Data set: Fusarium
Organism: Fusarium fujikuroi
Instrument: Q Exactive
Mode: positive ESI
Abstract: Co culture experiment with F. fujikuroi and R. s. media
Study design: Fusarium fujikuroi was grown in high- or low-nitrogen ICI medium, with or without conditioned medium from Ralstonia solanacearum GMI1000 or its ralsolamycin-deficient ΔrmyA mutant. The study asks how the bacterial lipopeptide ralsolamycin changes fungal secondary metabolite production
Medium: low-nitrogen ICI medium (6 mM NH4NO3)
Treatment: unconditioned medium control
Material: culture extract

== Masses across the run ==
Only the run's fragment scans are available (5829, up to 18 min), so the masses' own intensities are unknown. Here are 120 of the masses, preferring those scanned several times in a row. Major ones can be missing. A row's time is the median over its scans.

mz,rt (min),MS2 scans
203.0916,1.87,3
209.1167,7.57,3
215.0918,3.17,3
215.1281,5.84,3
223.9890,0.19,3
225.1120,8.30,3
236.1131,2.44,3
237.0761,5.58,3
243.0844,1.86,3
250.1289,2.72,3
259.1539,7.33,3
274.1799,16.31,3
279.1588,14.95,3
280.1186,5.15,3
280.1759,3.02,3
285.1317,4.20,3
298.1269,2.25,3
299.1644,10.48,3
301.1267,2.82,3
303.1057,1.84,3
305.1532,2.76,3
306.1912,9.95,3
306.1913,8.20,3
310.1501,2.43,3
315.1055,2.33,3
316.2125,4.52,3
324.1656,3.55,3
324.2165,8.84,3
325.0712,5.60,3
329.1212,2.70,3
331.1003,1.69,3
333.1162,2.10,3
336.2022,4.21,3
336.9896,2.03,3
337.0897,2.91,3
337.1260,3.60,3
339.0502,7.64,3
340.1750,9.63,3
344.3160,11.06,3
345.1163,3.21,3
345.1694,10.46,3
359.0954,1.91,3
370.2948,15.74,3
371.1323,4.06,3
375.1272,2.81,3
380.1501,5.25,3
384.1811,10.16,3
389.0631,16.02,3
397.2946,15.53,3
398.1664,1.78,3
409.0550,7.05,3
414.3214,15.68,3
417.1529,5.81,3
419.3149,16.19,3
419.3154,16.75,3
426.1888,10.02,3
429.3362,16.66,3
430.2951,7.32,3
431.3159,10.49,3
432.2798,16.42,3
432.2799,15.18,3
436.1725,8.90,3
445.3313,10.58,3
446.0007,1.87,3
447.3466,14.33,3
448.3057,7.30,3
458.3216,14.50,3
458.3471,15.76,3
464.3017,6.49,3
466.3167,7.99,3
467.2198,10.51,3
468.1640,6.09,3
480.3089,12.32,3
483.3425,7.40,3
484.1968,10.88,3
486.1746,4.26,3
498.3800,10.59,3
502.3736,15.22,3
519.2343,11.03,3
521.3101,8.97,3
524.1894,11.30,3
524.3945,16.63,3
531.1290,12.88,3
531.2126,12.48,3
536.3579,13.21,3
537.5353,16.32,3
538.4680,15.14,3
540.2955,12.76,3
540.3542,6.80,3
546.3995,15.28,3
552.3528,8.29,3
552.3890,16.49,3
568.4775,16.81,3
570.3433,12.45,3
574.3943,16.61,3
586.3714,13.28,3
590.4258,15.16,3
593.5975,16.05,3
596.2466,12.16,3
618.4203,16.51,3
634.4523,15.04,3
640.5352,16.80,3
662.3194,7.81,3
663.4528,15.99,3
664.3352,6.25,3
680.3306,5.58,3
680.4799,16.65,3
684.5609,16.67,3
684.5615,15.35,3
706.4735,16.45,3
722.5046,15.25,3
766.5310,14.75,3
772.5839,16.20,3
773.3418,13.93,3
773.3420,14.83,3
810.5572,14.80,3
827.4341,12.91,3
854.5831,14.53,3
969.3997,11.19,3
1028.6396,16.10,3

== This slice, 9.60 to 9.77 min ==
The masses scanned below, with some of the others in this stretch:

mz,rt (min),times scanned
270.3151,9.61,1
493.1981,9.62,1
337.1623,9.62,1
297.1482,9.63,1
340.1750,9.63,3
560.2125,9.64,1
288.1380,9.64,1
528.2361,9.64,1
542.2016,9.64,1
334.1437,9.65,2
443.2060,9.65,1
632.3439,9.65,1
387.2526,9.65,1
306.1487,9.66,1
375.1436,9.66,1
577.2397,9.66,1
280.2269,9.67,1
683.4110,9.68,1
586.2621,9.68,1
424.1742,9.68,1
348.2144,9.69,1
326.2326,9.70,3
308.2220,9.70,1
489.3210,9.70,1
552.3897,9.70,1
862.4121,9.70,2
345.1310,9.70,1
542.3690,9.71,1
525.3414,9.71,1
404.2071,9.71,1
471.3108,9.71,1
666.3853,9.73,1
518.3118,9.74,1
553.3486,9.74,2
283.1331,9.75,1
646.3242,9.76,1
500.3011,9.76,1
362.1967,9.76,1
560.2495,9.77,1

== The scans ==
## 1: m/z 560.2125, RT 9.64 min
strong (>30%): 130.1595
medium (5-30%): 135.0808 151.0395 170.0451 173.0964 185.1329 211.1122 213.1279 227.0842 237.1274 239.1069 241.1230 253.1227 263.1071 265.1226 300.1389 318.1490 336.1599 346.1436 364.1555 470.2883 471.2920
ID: Tentative composition C28H34NO11+. Another ion of the same compound would help confirm this. Estimated probability 0.72.
Peak formulas, by exact mass:
- 130.1595 C8H20N+
- 135.0808 C9H11O+
- 151.0395 C8H7O3+
- 170.0451 C7H8NO4+
- 173.0964 C12H13O+
- 185.1329 C14H17+
- 211.1122 C15H15O+
- 213.1279 C15H17O+
- 237.1274 C17H17O+
- 239.1069 C16H15O2+
- 241.1230 C16H17O2+
- 253.1227 C17H17O2+
- 263.1071 C18H15O2+
- 265.1226 C18H17O2+
- 300.1389 C21H18NO+
- 318.1490 C21H20NO2+
- 336.1599 C21H22NO3+
- 346.1436 C22H20NO3+
- 364.1555 C22H22NO4+

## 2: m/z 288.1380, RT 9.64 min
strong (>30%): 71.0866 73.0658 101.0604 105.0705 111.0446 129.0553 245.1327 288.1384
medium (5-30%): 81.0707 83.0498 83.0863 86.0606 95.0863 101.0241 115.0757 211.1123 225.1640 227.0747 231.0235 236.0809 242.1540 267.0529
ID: Tentative composition C20H18NO+. Possibly formed in the source.

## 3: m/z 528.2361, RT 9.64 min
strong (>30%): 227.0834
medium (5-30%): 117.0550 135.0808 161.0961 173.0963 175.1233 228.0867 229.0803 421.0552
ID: Tentative composition C26H39ClNO8+. Estimated probability 0.81. Likely class: Benzene and substituted derivatives.
Peak formulas, by exact mass:
- 117.0550 C5H9O3+
- 135.0808 C9H11O+
- 161.0961 C11H13O+
- 173.0963 C12H13O+
- 227.0834 C12H16ClO2+

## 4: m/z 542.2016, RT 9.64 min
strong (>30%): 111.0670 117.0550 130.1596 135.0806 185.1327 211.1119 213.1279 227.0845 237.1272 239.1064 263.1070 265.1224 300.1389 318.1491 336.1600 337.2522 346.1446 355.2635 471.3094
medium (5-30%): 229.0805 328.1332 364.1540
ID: Ion C28H32NO10+, likely [M+H]+ of C28H31NO10; structure open. Estimated probability 0.78.
Peak formulas, by exact mass:
- 117.0550 C5H9O3+
- 130.1596 C8H20N+
- 135.0806 C9H11O+
- 185.1327 C14H17+
- 211.1119 C15H15O+
- 213.1279 C15H17O+
- 237.1272 C17H17O+
- 239.1064 C16H15O2+
- 263.1070 C18H15O2+
- 265.1224 C18H17O2+
- 300.1389 C21H18NO+
- 318.1491 C21H20NO2+
- 328.1332 C22H18NO2+
- 336.1600 C21H22NO3+
- 346.1446 C22H20NO3+
- 364.1540 C22H22NO4+

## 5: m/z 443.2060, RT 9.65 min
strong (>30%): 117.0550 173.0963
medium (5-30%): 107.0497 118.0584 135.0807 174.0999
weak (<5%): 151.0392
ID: Tentative composition C25H31O7+. Estimated probability 0.61.
Peak formulas, by exact mass:
- 107.0497 C7H7O+
- 117.0550 C5H9O3+
- 135.0807 C9H11O+
- 151.0392 C8H7O3+
- 173.0963 C12H13O+
Structure candidates, most likely first:
- CC(=O)OCC(COc1ccc(C(C)(C)c2ccc(OCC3CO3)cc2)cc1)OC(C)=O as [M+H]+ (0.20)
- CC(=O)OCC(O)COc1ccc(C(C)(C)c2ccc(OCC(O)COC(C)=O)cc2)cc1 as [M+H-H2O]+ (0.11)
- CC(=O)OCC(O)COc1ccc(C(C)(C)c2ccc(OCC(CO)OC(C)=O)cc2)cc1 as [M+H-H2O]+ (0.08)
- other (0.61)

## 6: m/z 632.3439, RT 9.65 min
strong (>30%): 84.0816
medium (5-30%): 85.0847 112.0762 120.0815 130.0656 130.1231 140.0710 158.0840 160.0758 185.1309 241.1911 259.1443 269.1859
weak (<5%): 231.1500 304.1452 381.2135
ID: Tentatively COn1cc(CC2NC(=O)C(CCCCCCO)NC(=O)C3CCCCN3C(=O)C(Cc3ccccc3)NC2=O)c2ccccc21 or a related isomer (C35H45N5O6, [M+H]+). Estimated probability 0.50. Likely class: Carboxylic acids and derivatives.
Peak formulas, by exact mass:
- 84.0816 C5H10N+
- 112.0762 C6H10NO+
- 120.0815 C8H10N+
- 130.0656 C9H8N+
- 130.1231 C7H16NO+
- 140.0710 C7H10NO2+
- 160.0758 C10H10NO+
- 231.1500 C14H19N2O+
- 241.1911 C13H25N2O2+
- 259.1443 C15H19N2O2+
- 269.1859 C14H25N2O3+
- 304.1452 C19H18N3O+
- 381.2135 C18H29N4O5+
Structure candidates for C35H45N5O6 [M+H]+, most likely first:
- COn1cc(CC2NC(=O)C(CCCCCCO)NC(=O)C3CCCCN3C(=O)C(Cc3ccccc3)NC2=O)c2ccccc21 (0.26)
- other (0.74)

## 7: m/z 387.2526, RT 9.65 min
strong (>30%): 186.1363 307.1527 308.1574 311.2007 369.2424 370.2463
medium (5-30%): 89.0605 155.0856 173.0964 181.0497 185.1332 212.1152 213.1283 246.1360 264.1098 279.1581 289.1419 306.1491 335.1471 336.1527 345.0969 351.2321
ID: Composition C24H35O4+; not identified further.

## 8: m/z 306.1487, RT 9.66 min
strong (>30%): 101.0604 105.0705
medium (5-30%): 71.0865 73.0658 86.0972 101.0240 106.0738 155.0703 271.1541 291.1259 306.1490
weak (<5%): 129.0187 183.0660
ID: Tentative composition C20H20NO2+. Estimated probability 0.51.
Peak formulas, by exact mass:
- 71.0865 C5H11+
- 73.0658 C4H9O+
- 86.0972 C5H12N+
- 101.0604 C5H9O2+
- 105.0705 C8H9+
- 306.1490 precursor

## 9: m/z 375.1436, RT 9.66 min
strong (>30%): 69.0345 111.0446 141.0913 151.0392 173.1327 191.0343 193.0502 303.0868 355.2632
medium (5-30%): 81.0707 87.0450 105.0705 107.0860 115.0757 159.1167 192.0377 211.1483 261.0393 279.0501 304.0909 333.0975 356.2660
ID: Ion C20H23O7+, likely [M+H]+ of C20H22O7; structure open. Estimated probability 0.77.
Peak formulas, by exact mass:
- 69.0345 C4H5O+
- 81.0707 C6H9+
- 87.0450 C4H7O2+
- 105.0705 C8H9+
- 107.0860 C8H11+
- 111.0446 C6H7O2+
- 115.0757 C6H11O2+
- 141.0913 C8H13O2+
- 151.0392 C8H7O3+
- 159.1167 C12H15+
- 173.1327 C13H17+
- 191.0343 C10H7O4+
- 193.0502 C10H9O4+
- 211.1483 C16H19+
- 261.0393 C13H9O6+
- 279.0501 C13H11O7+ (C7H12 lost)
- 303.0868 C16H15O6+ (C4H8O lost)
- 333.0975 C17H17O7+ (C3H6 lost)

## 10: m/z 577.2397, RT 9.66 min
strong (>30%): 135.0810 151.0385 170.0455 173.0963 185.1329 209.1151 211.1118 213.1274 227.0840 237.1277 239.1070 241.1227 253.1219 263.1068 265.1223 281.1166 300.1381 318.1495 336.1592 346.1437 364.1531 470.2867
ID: Low-mass fragments fit 135.0810 C9H11O+. Candidate ion formulas, none certain: C29H41N2O6S2+ 0.19. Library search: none.

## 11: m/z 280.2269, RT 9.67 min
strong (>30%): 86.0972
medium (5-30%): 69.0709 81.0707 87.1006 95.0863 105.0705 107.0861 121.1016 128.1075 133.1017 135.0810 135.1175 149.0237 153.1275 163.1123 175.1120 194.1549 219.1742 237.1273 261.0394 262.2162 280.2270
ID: Composition C17H30NO2+; not identified further. Estimated probability 1.00.
Peak formulas, by exact mass:
- 69.0709 C5H9+
- 81.0707 C6H9+
- 95.0863 C7H11+
- 105.0705 C8H9+
- 107.0861 C8H11+
- 121.1016 C9H13+
- 133.1017 C10H13+
- 135.0810 C9H11O+
- 135.1175 C10H15+
- 153.1275 C10H17O+
- 163.1123 C11H15O+
- 194.1549 C12H20NO+ (C5H10O lost)
- 219.1742 C15H23O+ (C2H7NO lost)
- 262.2162 C17H28NO+ (H2O lost)
- 280.2270 precursor

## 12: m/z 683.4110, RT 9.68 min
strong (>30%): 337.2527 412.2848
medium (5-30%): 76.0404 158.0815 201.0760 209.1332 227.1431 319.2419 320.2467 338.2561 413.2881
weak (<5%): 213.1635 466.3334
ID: Tentative composition C35H59N2O11+. Another ion of the same compound would help confirm this. Estimated probability 0.70.
Peak formulas, by exact mass:
- 76.0404 C2H6NO2+
- 158.0815 C7H12NO3+
- 201.0760 C9H13O5+
- 209.1332 C16H17+
- 213.1635 C16H21+
- 227.1431 C16H19O+
- 319.2419 C24H31+
- 337.2527 C24H33O+
- 412.2848 C26H38NO3+

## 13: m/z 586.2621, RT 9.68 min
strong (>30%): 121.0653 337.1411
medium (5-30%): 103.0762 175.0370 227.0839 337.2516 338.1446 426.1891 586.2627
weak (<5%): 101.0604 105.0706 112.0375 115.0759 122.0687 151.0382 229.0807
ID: Low-mass fragments fit 121.0653 C8H9O+, 103.0762 C5H11O2+. Candidate ion formulas, none certain: C29H41NNaO10+ 0.13. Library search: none.

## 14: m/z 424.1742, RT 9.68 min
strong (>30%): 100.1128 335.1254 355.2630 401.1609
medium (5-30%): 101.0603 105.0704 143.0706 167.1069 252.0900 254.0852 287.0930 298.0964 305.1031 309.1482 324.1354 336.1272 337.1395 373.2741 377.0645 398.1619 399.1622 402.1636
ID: Low-mass fragments fit 143.0706 C7H11O3+, 105.0704 C8H9+, 101.0603 C5H9O2+, 100.1128 C6H14N+. Formula: undetermined. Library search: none.

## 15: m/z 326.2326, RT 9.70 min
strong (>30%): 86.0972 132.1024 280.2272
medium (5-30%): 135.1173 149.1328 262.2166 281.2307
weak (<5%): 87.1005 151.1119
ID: Composition C18H32NO4+; not identified further. Estimated probability 1.00. Likely class: Carboxylic acids and derivatives.
Peak formulas, by exact mass:
- 86.0972 C5H12N+
- 132.1024 C6H14NO2+
- 135.1173 C10H15+
- 149.1328 C11H17+
- 151.1119 C10H15O+
- 262.2166 C17H28NO+ (CH2O2 + H2O lost)
- 280.2272 C17H30NO2+ (CH2O2 lost)

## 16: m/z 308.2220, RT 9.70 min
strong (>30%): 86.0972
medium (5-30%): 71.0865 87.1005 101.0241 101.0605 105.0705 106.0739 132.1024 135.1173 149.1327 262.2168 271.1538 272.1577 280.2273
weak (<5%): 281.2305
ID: Composition C18H30NO3+; not identified further. Estimated probability 1.00. Likely class: Carboxylic acids and derivatives.
Peak formulas, by exact mass:
- 71.0865 C5H11+
- 86.0972 C5H12N+
- 101.0241 C4H5O3+
- 101.0605 C5H9O2+
- 105.0705 C8H9+
- 132.1024 C6H14NO2+
- 135.1173 C10H15+
- 149.1327 C11H17+
- 262.2168 C17H28NO+ (CH2O2 lost)
- 280.2273 C17H30NO2+ (CO lost)

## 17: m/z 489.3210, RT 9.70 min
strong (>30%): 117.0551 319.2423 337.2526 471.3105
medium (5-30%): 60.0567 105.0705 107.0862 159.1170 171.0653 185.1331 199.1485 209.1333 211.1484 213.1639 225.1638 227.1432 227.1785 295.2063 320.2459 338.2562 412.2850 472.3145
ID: Ion C29H45O6+, likely [M+H-2H2O]+ of C29H48O8; structure open. Estimated probability 0.72.
Peak formulas, by exact mass:
- 105.0705 C8H9+
- 107.0862 C8H11+
- 117.0551 C5H9O3+
- 159.1170 C12H15+
- 171.0653 C8H11O4+
- 185.1331 C14H17+
- 199.1485 C15H19+
- 209.1333 C16H17+
- 211.1484 C16H19+
- 213.1639 C16H21+
- 225.1638 C17H21+
- 227.1432 C16H19O+
- 295.2063 C21H27O+
- 337.2526 C24H33O+
- 471.3105 C29H43O5+ (H2O lost)

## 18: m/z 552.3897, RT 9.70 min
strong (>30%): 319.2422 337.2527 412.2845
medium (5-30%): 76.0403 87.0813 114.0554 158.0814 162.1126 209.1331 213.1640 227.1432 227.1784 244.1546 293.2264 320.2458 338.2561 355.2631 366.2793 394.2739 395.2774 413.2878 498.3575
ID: Ion C31H54NO7+, likely [M+H]+ of C31H53NO7; structure open.

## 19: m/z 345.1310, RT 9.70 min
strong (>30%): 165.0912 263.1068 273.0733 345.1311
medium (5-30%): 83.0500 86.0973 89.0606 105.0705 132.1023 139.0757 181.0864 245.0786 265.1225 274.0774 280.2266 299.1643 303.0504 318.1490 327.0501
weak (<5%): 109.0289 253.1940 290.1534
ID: Low-mass fragments fit 132.1023 C6H14NO2+, 109.0289 C6H5O2+, 105.0705 C8H9+, 89.0606 C4H9O2+, 86.0973 C5H12N+, 83.0500 C5H7O+. Possible markers: 86.0973 (leucine or isoleucine immonium). Formula: undetermined. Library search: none.

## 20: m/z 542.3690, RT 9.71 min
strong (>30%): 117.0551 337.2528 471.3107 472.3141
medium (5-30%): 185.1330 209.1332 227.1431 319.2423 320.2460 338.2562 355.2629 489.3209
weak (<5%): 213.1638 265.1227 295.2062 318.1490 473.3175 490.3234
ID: Appears at about the same time as scan 17, and together they fit one molecule, C29H48O8, as [M+H-2H2O]+ there and [M+NH4]+ here. The ion is then C29H52NO8+.
Peak formulas, by exact mass:
- 117.0551 C5H9O3+
- 185.1330 C14H17+
- 209.1332 C16H17+
- 213.1638 C16H21+
- 227.1431 C16H19O+
- 265.1227 C18H17O2+
- 295.2062 C21H27O+
- 471.3107 C29H43O5+
- 489.3209 C29H45O6+ (2 H2O + NH3 lost)

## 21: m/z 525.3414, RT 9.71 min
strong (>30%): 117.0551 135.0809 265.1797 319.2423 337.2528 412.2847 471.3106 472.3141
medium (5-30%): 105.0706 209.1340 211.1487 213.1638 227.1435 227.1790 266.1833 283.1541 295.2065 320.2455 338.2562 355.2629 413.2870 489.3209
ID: Comes out with scan 17, and together they fit one molecule, C29H48O8, as [M+H-2H2O]+ there and [M+H]+ here. So this ion is probably C29H49O8+.
Peak formulas, by exact mass:
- 105.0706 C8H9+
- 117.0551 C5H9O3+
- 135.0809 C9H11O+
- 209.1340 C16H17+
- 211.1487 C16H19+
- 213.1638 C16H21+
- 227.1435 C16H19O+
- 227.1790 C17H23+
- 265.1797 C16H25O3+
- 283.1541 C15H23O5+
- 412.2847 C23H40O6+•
- 471.3106 C29H43O5+ (3 H2O lost)
- 489.3209 C29H45O6+ (2 H2O lost)

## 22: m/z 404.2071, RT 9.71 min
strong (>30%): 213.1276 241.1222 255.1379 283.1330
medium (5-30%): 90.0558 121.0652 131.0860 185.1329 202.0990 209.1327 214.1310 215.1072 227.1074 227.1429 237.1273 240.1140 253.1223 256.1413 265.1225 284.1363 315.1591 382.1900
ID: Ion C22H30NO6+, likely [M+H]+ of C22H29NO6; structure open. Estimated probability 0.86.
Peak formulas, by exact mass:
- 90.0558 C3H8NO2+
- 121.0652 C8H9O+
- 131.0860 C10H11+
- 185.1329 C14H17+
- 202.0990 C13H14O2+•
- 209.1327 C16H17+
- 213.1276 C15H17O+
- 215.1072 C14H15O2+
- 227.1074 C15H15O2+
- 227.1429 C16H19O+
- 237.1273 C17H17O+
- 241.1222 C16H17O2+
- 253.1223 C17H17O2+
- 255.1379 C17H19O2+
- 283.1330 C18H19O3+
- 315.1591 C19H23O4+ (C3H7NO2 lost)

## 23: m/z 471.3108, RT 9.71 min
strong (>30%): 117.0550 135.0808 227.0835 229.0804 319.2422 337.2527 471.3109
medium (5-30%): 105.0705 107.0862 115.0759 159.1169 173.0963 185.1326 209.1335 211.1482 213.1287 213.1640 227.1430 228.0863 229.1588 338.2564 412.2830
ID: Tentative composition C29H43O5+. Estimated probability 0.65.
Peak formulas, by exact mass:
- 105.0705 C8H9+
- 107.0862 C8H11+
- 115.0759 C6H11O2+
- 117.0550 C5H9O3+
- 135.0808 C9H11O+
- 159.1169 C12H15+
- 173.0963 C12H13O+
- 185.1326 C14H17+
- 209.1335 C16H17+
- 211.1482 C16H19+
- 213.1287 C15H17O+
- 213.1640 C16H21+
- 227.1430 C16H19O+
- 229.1588 C16H21O+
- 319.2422 C24H31+
- 337.2527 C24H33O+
- 471.3109 precursor

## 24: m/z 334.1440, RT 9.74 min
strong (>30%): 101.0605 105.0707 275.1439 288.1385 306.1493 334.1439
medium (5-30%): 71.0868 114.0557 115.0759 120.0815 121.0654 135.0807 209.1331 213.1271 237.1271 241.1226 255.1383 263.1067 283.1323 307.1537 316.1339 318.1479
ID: Tentative composition C21H20NO3+. Estimated probability 0.65.
Peak formulas, by exact mass:
- 101.0605 C5H9O2+
- 105.0707 C8H9+
- 114.0557 C5H8NO2+
- 115.0759 C6H11O2+
- 120.0815 C8H10N+
- 121.0654 C8H9O+
- 135.0807 C9H11O+
- 209.1331 C16H17+
- 213.1271 C15H17O+
- 237.1271 C17H17O+ (C4H3NO2 lost)
- 241.1226 C16H17O2+ (C5H3NO lost)
- 263.1067 C18H15O2+ (C3H5NO lost)
- 275.1439 C20H19O+ (CHNO2 lost)
- 288.1385 C20H18NO+ (CH2O2 lost)
- 306.1493 C20H20NO2+ (CO lost)
- 316.1339 C21H18NO2+ (H2O lost)
- 334.1439 precursor

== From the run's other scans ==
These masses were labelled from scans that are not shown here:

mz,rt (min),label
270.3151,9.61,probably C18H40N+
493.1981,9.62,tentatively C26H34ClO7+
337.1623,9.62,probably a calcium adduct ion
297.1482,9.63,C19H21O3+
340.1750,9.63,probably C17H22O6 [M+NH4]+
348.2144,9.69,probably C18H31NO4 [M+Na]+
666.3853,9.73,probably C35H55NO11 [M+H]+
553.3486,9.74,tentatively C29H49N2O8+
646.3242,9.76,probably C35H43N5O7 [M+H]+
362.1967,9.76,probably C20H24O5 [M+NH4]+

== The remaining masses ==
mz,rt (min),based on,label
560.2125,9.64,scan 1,tentatively C28H34NO11+
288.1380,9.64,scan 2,tentatively C20H18NO+
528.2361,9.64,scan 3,tentatively C26H39ClNO8+
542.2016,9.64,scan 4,probably C28H31NO10 [M+H]+
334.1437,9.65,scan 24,tentatively C21H20NO3+
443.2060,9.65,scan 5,tentatively C25H31O7+
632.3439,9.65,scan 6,"tentatively COn1cc(CC2NC(=O)C(CCCCCCO)NC(=O)C3CCCCN3C(=O)C(Cc3ccccc3)NC2=O)c2ccccc21 or an isomer, C35H45N5O6 [M+H]+"
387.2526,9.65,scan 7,probably C24H35O4+
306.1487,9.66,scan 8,tentatively C20H20NO2+
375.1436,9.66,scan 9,probably C20H22O7 [M+H]+
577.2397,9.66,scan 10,unknown
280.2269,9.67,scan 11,C17H30NO2+
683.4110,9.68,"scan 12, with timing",probably [M+NH4]+ of the molecule that gives 666.3853 (C35H55NO11)
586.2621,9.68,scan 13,unknown
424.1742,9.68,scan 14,unknown
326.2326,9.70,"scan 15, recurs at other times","C18H32NO4+ (perhaps background, or a peak's tail)"
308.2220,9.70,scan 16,C18H30NO3+
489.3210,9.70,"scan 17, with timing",probably [M+H-2H2O]+ of the molecule that gives 542.3690 (C29H48O8)
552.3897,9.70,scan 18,probably C31H53NO7 [M+H]+
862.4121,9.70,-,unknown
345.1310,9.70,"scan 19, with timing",probably [M+Na]+ of the molecule that gives 340.1750 (C17H22O6)
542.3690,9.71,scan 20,probably C29H48O8 [M+NH4]+
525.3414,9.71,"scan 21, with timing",probably [M+H]+ of the molecule that gives 542.3690 (C29H48O8)
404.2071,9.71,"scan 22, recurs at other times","probably C22H29NO6 [M+H]+ (perhaps background, or a peak's tail)"
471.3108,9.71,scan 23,tentatively C29H43O5+
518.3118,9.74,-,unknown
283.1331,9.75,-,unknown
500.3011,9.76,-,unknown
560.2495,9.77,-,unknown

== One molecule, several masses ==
- At 9.63 min, 2 masses probably come from one molecule, C17H22O6: 340.1750 [M+NH4]+ and 345.1310 [M+Na]+.
- At 9.71 min, 3 masses probably come from one molecule, C29H48O8: 542.3690 [M+NH4]+, 525.3414 [M+H]+ and 489.3210 [M+H-2H2O]+.
- At 9.73 min, 2 masses probably come from one molecule, C35H55NO11: 666.3853 [M+H]+ and 683.4110 [M+NH4]+.